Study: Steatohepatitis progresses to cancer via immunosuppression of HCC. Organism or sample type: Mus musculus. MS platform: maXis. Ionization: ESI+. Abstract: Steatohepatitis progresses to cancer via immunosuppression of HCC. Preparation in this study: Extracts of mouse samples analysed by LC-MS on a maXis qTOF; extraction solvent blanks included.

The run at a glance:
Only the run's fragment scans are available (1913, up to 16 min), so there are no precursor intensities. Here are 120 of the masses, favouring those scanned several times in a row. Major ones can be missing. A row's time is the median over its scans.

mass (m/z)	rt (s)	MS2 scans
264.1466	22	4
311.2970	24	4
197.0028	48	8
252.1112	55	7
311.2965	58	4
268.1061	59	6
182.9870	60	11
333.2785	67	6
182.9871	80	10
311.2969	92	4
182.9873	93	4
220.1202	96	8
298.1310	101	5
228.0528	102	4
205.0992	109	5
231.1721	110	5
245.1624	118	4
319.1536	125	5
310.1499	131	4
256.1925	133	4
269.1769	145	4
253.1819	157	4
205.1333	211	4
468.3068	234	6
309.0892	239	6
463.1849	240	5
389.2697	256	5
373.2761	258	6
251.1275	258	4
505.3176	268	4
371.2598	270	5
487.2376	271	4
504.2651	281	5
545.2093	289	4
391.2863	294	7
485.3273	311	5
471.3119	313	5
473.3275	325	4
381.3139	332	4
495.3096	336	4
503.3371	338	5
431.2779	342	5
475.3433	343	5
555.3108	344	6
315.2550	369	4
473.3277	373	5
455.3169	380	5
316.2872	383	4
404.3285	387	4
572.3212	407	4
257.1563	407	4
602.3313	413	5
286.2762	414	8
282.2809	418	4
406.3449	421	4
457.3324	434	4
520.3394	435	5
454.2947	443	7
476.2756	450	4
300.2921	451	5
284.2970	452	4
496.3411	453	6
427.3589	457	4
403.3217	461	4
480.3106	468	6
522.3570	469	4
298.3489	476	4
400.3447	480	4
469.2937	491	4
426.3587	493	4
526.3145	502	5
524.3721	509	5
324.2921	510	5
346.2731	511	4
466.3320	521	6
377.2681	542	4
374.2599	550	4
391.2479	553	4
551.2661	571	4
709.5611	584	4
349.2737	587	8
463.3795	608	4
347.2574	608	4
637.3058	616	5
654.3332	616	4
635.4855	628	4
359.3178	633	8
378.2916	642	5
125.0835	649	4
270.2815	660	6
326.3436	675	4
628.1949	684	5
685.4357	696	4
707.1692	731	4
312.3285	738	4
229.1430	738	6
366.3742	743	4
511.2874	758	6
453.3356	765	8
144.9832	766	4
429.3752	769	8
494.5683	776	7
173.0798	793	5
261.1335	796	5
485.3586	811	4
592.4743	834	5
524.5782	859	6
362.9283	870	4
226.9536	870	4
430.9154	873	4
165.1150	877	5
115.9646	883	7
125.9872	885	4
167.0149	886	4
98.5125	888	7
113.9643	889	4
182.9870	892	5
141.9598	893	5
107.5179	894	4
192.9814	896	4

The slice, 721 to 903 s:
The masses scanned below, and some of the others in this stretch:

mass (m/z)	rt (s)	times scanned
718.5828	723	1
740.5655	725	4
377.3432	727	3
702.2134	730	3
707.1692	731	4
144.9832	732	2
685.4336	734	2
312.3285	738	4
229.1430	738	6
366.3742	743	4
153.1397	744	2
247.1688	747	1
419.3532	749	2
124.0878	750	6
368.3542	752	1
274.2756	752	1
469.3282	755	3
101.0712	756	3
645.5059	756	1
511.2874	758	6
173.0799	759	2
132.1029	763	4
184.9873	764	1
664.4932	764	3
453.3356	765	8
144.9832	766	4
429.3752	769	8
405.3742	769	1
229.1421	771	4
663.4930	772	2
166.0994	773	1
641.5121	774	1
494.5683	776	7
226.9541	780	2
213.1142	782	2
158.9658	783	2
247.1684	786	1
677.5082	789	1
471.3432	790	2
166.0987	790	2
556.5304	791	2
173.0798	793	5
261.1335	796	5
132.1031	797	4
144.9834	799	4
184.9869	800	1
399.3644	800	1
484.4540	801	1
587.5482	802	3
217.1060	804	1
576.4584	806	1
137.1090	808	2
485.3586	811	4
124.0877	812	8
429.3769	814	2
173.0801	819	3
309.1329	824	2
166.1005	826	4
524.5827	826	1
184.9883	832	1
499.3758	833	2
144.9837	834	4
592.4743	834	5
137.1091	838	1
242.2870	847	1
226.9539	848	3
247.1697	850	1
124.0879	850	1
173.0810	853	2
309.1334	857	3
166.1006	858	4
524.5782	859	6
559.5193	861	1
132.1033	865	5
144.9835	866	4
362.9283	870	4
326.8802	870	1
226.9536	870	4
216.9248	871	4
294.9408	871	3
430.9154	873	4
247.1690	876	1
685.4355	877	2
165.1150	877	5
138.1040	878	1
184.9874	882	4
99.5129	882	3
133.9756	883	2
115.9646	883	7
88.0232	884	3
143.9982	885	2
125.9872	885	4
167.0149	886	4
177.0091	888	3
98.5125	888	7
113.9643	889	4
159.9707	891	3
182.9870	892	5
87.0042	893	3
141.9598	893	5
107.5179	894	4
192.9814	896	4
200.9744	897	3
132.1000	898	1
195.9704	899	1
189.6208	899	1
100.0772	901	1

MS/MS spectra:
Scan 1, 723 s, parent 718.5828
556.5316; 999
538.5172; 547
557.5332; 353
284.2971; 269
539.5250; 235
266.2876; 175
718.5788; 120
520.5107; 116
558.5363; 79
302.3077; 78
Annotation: Tentatively the lipid HexCer 34:0;O3 (C40H79NO9, [M+H]+).
Fragment ions:
- m/z 284.2971 C18H38NO+
- m/z 302.3077 C18H40NO2+
- m/z 520.5107 C34H66NO2+
- m/z 538.5172 C34H68NO3+
- m/z 556.5316 C34H70NO4+
- m/z 718.5788 C40H80NO9+ (precursor)

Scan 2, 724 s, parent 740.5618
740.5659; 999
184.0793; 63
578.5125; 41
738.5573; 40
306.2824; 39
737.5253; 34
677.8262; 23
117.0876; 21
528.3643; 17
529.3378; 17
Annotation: Elutes with scan 1, and together they fit one molecule, C40H79NO9, as [M+H]+ there and [M+Na]+ here. Going by this scan only: Ion formula probably C42H79NO7P+. A better scan would help confirm this.

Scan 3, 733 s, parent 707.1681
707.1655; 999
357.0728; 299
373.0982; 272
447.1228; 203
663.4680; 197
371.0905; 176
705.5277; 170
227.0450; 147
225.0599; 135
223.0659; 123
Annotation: Formula: undetermined. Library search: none.

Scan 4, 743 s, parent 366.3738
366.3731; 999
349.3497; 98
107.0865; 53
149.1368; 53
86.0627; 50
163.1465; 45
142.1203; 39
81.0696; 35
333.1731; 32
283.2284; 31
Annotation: Ion formula probably C24H48NO+.

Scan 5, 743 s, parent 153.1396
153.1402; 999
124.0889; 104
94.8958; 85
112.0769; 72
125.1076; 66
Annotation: Ion formula probably C9H17N2+.

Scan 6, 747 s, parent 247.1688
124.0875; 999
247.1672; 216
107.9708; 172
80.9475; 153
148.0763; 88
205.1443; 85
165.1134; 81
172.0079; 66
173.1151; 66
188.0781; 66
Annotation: Ion formula probably C12H19N6+. A better scan would help confirm this.
Fragment ions:
- m/z 124.0875 C6H10N3+
- m/z 165.1134 C8H13N4+ loss of C4H6N2
- m/z 205.1443 C11H17N4+ loss of CH2N2
- m/z 247.1672 C12H19N6+ (precursor)

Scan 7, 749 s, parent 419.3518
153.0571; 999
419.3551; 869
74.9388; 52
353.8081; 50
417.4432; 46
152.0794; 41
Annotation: Ion formula probably C27H47O3+. Some main peaks are unassigned, so the spectrum may be mixed.

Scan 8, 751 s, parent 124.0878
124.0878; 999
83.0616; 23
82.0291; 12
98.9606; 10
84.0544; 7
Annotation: Ion formula probably C6H10N3+.
Fragment ions:
- m/z 83.0616 C4H7N2+ loss of C2H3N
- m/z 84.0544 C3H6N3+ loss of C3H4
- m/z 124.0878 C6H10N3+ (precursor)

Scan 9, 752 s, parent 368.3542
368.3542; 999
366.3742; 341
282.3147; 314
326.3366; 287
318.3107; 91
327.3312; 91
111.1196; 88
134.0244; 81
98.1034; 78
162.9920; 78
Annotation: Ion formula probably C23H46NO2+. A better scan would help confirm this.

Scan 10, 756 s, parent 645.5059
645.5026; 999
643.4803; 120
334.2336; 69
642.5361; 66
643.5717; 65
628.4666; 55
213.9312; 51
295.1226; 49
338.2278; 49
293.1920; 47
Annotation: Ion formula probably C40H69O6+. A better scan would help confirm this.

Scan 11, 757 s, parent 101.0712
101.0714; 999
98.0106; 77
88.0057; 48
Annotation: Ion formula probably C4H9N2O+. A better scan would help confirm this.

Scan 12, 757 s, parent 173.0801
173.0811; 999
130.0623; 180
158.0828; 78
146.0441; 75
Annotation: Ion formula probably C8H13O4+.

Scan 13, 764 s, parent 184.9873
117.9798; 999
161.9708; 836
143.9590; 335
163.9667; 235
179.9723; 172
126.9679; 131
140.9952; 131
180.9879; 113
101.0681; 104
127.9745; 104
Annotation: Reads as inorganic or metal-containing ion.

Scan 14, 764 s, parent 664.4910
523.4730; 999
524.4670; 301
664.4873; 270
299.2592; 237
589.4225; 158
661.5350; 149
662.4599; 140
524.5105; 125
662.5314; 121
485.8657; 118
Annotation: PE 30:0, C35H70NO8P, [M+H]+; phosphatidylethanolamine by its class-specific fragments. Only the total of carbons and double bonds is known.
Fragment ions:
- m/z 299.2592 C18H35O3+
- m/z 523.4730 C33H63O4+
- m/z 524.4670 C32H62NO4+
- m/z 589.4225 C32H62O7P+ loss of C3H9NO
- m/z 664.4873 C35H71NO8P+ (precursor)

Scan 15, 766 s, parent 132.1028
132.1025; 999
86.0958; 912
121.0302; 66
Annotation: Tentatively Leucine, CC(C)CC(N)C(=O)O or a related isomer (C6H13NO2, [M+H]+). Likely class: Carboxylic acids and derivatives. A better scan would help confirm this.
Fragment ions:
- m/z 86.0958 C5H12N+ loss of CH2O2
- m/z 132.1025 C6H14NO2+ (precursor)

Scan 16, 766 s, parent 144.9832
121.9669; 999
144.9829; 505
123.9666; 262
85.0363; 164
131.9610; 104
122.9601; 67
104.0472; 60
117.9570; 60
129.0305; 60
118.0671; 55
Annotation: Ion formula probably C5H2N2NaS+. A better scan would help confirm this. Some main peaks are unassigned, so the spectrum may be mixed.

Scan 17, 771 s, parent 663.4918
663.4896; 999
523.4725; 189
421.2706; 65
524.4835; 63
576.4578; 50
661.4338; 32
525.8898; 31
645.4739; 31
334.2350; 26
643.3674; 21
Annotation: Ion formula probably C36H72O8P+. A better scan would help confirm this.
Fragment ions:
- m/z 421.2706 C21H42O6P+
- m/z 523.4725 C33H63O4+
- m/z 663.4896 C36H72O8P+ (precursor)
Candidates for C36H71O8P [M+H]+, with the chance of each:
- CCCCCCCCCCCCCCC(=O)OCC(COP(=O)(O)OCCC)OC(=O)CCCCCCCCCCCCCC: 0.28
- CCCCCCCCCCCCCCCC(=O)OCC(COP(=O)(O)OCCC)OC(=O)CCCCCCCCCCCCC: 0.23
- other: 0.49

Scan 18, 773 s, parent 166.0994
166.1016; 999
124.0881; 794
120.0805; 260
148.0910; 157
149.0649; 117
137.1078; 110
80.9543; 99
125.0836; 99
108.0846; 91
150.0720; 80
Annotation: Neutral losses: C2H2O to 124.0881. Formula: undetermined. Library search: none.

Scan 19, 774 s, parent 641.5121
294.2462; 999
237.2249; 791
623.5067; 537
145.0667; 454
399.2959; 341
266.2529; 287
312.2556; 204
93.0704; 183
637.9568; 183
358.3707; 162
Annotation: Ion formula probably C36H69N2O7+. Some main peaks are unassigned, so the spectrum may be mixed.

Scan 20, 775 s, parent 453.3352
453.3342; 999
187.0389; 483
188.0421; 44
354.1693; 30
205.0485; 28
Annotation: Ion formula probably C30H45O3+. A better scan would help confirm this.
Fragment ions:
- m/z 187.0389 C11H7O3+
- m/z 453.3342 C30H45O3+ (precursor)

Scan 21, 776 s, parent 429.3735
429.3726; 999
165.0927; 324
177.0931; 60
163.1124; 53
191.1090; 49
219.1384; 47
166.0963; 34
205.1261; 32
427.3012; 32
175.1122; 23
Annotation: Composition C29H49O2+; not identified further. A better scan would help confirm this.

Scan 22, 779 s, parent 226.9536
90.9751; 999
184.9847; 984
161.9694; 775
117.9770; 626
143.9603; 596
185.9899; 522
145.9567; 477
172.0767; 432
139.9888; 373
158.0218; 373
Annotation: Reads as salt cluster ion. A better scan would help confirm this.

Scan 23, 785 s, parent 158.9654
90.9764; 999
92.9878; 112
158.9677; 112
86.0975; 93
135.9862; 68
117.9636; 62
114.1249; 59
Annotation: Reads as salt cluster ion.

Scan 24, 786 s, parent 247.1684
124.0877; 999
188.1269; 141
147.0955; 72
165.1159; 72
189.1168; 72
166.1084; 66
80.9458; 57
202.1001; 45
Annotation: Ion formula probably C16H23O2+.

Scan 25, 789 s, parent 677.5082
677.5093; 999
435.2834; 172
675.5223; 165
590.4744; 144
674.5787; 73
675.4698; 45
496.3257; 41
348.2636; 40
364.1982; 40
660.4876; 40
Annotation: Composition C37H70N2NaO7+; not identified further. A better scan would help confirm this.

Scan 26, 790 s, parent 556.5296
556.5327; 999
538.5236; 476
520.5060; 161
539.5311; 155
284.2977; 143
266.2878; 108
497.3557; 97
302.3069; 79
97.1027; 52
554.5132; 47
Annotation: Tentatively the lipid Cer 34:0;O3 (C34H69NO4, [M+H]+).
Fragment ions:
- m/z 97.1027 C7H13+
- m/z 302.3069 C18H40NO2+
- m/z 520.5060 C34H66NO2+ loss of 2 H2O
- m/z 538.5236 C34H68NO3+ loss of H2O
- m/z 556.5327 C34H70NO4+ (precursor)

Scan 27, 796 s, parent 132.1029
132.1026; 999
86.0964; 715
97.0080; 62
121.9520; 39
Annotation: Likely formula C6H13NO2 ([M+H]+, ion C6H14NO2+). Likely class: Carboxylic acids and derivatives. A better scan would help confirm this.
Fragment ions:
- m/z 86.0964 C5H12N+ loss of CH2O2
- m/z 132.1026 C6H14NO2+ (precursor)
Candidates for C6H13NO2 [M+H]+, with the chance of each:
- Leucine, CC(C)CC(N)C(=O)O: 0.47
- Isoleucine, CCC(C)C(N)C(=O)O: 0.06
- other: 0.47

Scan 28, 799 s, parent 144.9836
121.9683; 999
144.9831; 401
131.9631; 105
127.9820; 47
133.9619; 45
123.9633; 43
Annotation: Reads as inorganic or metal-containing ion.

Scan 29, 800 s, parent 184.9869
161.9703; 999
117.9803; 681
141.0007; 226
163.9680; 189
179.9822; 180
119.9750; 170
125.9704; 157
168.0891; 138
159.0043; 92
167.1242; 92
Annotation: Reads as inorganic or metal-containing ion.

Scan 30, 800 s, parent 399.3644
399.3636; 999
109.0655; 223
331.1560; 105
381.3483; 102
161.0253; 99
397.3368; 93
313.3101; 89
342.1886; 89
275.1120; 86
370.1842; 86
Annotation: Composition C28H47O+; not identified further. A better scan would help confirm this.

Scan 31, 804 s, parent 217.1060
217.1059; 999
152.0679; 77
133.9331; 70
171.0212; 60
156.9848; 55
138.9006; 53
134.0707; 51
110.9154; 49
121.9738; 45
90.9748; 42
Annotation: Reads as inorganic or metal-containing ion. A better scan would help confirm this.

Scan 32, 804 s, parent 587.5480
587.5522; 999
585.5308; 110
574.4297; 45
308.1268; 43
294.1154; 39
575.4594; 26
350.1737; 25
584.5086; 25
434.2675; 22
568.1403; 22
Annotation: Composition C36H72N2NaO2+; not identified further. This ion alone may not settle the call.

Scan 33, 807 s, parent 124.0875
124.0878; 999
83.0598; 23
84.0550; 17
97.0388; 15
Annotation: Composition C6H10N3+; not identified further.
Fragment ions:
- m/z 83.0598 C4H7N2+ loss of C2H3N
- m/z 84.0550 C3H6N3+ loss of C3H4
- m/z 124.0878 C6H10N3+ (precursor)

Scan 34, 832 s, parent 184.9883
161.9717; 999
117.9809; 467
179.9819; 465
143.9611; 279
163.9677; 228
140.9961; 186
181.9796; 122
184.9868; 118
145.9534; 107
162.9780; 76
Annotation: Reads as inorganic or metal-containing ion.

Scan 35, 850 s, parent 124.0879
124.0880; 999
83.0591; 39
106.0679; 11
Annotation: Ion formula probably C6H10N3+. A better scan would help confirm this.
Fragment ions:
- m/z 83.0591 C4H7N2+ loss of C2H3N
- m/z 124.0880 C6H10N3+ (precursor)

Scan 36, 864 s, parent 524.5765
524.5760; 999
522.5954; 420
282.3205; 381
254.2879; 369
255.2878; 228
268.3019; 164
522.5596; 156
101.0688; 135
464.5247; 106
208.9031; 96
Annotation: Composition C35H74NO+; not identified further. A better scan would help confirm this. Some main peaks are unassigned, so the spectrum may be mixed.

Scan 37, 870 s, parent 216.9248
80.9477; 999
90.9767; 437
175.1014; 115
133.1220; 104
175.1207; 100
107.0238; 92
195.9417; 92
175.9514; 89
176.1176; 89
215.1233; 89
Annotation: Reads as salt cluster ion (C2H2O4ClNa4+). A better scan would help confirm this.

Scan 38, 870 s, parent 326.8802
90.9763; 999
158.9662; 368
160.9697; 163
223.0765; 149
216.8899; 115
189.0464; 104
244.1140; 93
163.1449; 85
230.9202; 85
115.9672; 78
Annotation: Reads as inorganic or metal-containing ion. A better scan would help confirm this.

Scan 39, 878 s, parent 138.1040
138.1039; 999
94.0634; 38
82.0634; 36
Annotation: Likely formula C7H11N3 ([M+H]+, ion C7H12N3+). A better scan would help confirm this.
Fragment ions:
- m/z 82.0634 C5H8N+ loss of C2H4N2
- m/z 94.0634 C6H8N+ loss of CH4N2
- m/z 138.1039 C7H12N3+ (precursor)
Candidates for C7H11N3 [M+H]+, with the chance of each:
- 2-(3,5-dimethyl-1,4-dihydropyrazol-5-yl)acetonitrile, CC1=NNC(C)(CC#N)C1: 0.10
- 2-(1,3-dimethyl-2H-imidazol-2-yl)acetonitrile, CN1C=CN(C)C1CC#N: 0.04
- 4,5,6-trimethylpyrimidin-2-amine, Cc1nc(N)nc(C)c1C: 0.03
- other: 0.83

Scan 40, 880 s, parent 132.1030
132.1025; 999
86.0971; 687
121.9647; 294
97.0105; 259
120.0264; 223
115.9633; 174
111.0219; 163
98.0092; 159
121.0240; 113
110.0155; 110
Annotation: Tentatively Leucine, CC(C)CC(N)C(=O)O or a related isomer (C6H13NO2, [M+H]+).

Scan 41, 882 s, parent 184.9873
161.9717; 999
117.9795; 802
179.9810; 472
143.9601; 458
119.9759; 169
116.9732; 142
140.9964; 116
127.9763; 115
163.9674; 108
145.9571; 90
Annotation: Reads as inorganic or metal-containing ion.

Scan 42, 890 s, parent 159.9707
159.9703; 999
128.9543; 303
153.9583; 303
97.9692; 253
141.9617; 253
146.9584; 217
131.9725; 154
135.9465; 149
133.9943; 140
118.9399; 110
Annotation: Ion formula probably C4H2NO4S+. A better scan would help confirm this.

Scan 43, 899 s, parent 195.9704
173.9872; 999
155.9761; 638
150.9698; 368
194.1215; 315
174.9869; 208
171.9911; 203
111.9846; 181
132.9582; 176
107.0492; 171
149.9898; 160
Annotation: Reads as inorganic or metal-containing ion. A better scan would help confirm this.

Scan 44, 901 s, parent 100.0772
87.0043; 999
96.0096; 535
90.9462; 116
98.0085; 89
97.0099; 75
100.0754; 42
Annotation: Ion formula probably C5H10NO+. Some main peaks are unassigned, so the spectrum may be mixed.

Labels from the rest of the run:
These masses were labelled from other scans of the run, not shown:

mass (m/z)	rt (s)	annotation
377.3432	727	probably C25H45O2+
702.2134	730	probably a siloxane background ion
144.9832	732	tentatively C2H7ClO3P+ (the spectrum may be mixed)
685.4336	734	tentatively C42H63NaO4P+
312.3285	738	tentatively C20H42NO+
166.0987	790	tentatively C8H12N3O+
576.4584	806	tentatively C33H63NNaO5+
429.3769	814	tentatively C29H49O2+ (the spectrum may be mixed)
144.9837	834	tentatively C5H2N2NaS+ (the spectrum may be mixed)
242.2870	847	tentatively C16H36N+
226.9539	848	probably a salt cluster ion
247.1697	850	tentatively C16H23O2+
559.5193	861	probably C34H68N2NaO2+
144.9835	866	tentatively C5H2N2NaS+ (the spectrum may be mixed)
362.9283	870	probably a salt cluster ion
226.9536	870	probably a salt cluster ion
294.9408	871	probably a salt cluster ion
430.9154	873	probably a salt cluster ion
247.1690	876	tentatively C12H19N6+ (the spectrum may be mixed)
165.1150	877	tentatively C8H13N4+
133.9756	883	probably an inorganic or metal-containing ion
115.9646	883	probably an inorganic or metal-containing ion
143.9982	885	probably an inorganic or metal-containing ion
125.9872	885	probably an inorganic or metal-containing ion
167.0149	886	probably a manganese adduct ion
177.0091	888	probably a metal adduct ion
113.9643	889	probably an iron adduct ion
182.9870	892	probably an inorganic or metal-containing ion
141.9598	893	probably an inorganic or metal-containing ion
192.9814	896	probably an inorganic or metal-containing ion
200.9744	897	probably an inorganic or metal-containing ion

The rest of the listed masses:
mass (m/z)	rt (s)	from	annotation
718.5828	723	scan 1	tentatively HexCer 34:0;O3, C40H79NO9 [M+H]+
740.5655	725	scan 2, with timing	tentatively C42H79NO7P+, though it may just be [M+Na]+ of the molecule that gives 718.5828 (tentatively HexCer 34:0;O3)
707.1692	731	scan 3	not assigned
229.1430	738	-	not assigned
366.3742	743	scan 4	tentatively C24H48NO+
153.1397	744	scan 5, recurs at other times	tentatively C9H17N2+ (perhaps background, or a peak's tail)
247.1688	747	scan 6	tentatively C12H19N6+
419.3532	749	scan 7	tentatively C27H47O3+ (the spectrum may be mixed)
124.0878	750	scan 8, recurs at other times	tentatively C6H10N3+ (perhaps background, or a peak's tail)
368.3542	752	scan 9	tentatively C23H46NO2+
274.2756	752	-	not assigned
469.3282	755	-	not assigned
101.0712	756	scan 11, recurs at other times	tentatively C4H9N2O+ (perhaps background, or a peak's tail)
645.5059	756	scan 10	tentatively C40H69O6+
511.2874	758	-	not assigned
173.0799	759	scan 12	tentatively C8H13O4+
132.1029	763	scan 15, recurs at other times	tentatively Leucine or an isomer, C6H13NO2 [M+H]+ (perhaps background, or a peak's tail)
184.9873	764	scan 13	probably an inorganic or metal-containing ion
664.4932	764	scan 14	PE 30:0, C35H70NO8P [M+H]+
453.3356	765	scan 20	tentatively C30H45O3+
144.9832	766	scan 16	tentatively C5H2N2NaS+ (the spectrum may be mixed)
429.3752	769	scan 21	probably C29H49O2+
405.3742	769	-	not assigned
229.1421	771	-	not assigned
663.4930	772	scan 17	tentatively C36H72O8P+
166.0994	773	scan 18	not assigned
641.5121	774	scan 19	tentatively C36H69N2O7+ (the spectrum may be mixed)
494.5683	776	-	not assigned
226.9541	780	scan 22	probably a salt cluster ion
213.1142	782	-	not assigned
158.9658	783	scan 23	probably a salt cluster ion
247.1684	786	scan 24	tentatively C16H23O2+
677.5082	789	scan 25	probably C37H70N2NaO7+
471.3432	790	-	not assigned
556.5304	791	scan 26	tentatively Cer 34:0;O3, C34H69NO4 [M+H]+
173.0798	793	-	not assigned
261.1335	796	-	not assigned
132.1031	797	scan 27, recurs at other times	probably C6H13NO2 [M+H]+ (perhaps background, or a peak's tail)
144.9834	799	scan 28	probably an inorganic or metal-containing ion
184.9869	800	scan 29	probably an inorganic or metal-containing ion
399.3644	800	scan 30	probably C28H47O+
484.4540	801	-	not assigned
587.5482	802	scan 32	probably C36H72N2NaO2+
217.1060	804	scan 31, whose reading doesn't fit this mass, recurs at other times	not assigned (perhaps background, or a peak's tail)
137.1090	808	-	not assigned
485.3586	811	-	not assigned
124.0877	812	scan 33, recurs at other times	C6H10N3+ (perhaps background, or a peak's tail)
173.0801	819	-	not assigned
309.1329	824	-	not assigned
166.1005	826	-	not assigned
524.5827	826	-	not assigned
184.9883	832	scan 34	probably an inorganic or metal-containing ion
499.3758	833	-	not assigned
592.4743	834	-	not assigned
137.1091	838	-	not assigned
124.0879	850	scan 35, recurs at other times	tentatively C6H10N3+ (perhaps background, or a peak's tail)
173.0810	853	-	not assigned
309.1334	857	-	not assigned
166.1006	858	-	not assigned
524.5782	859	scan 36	probably C35H74NO+ (the spectrum may be mixed)
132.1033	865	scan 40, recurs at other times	tentatively Leucine or an isomer, C6H13NO2 [M+H]+ (perhaps background, or a peak's tail)
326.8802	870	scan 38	probably an inorganic or metal-containing ion
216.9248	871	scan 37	probably a salt cluster ion
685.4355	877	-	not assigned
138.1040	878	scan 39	probably C7H11N3 [M+H]+
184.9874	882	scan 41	probably an inorganic or metal-containing ion
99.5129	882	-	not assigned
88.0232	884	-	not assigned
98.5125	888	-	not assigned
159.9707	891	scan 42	tentatively C4H2NO4S+
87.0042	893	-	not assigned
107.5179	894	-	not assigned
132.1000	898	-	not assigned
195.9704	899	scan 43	probably an inorganic or metal-containing ion
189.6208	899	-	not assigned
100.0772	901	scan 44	tentatively C5H10NO+ (the spectrum may be mixed)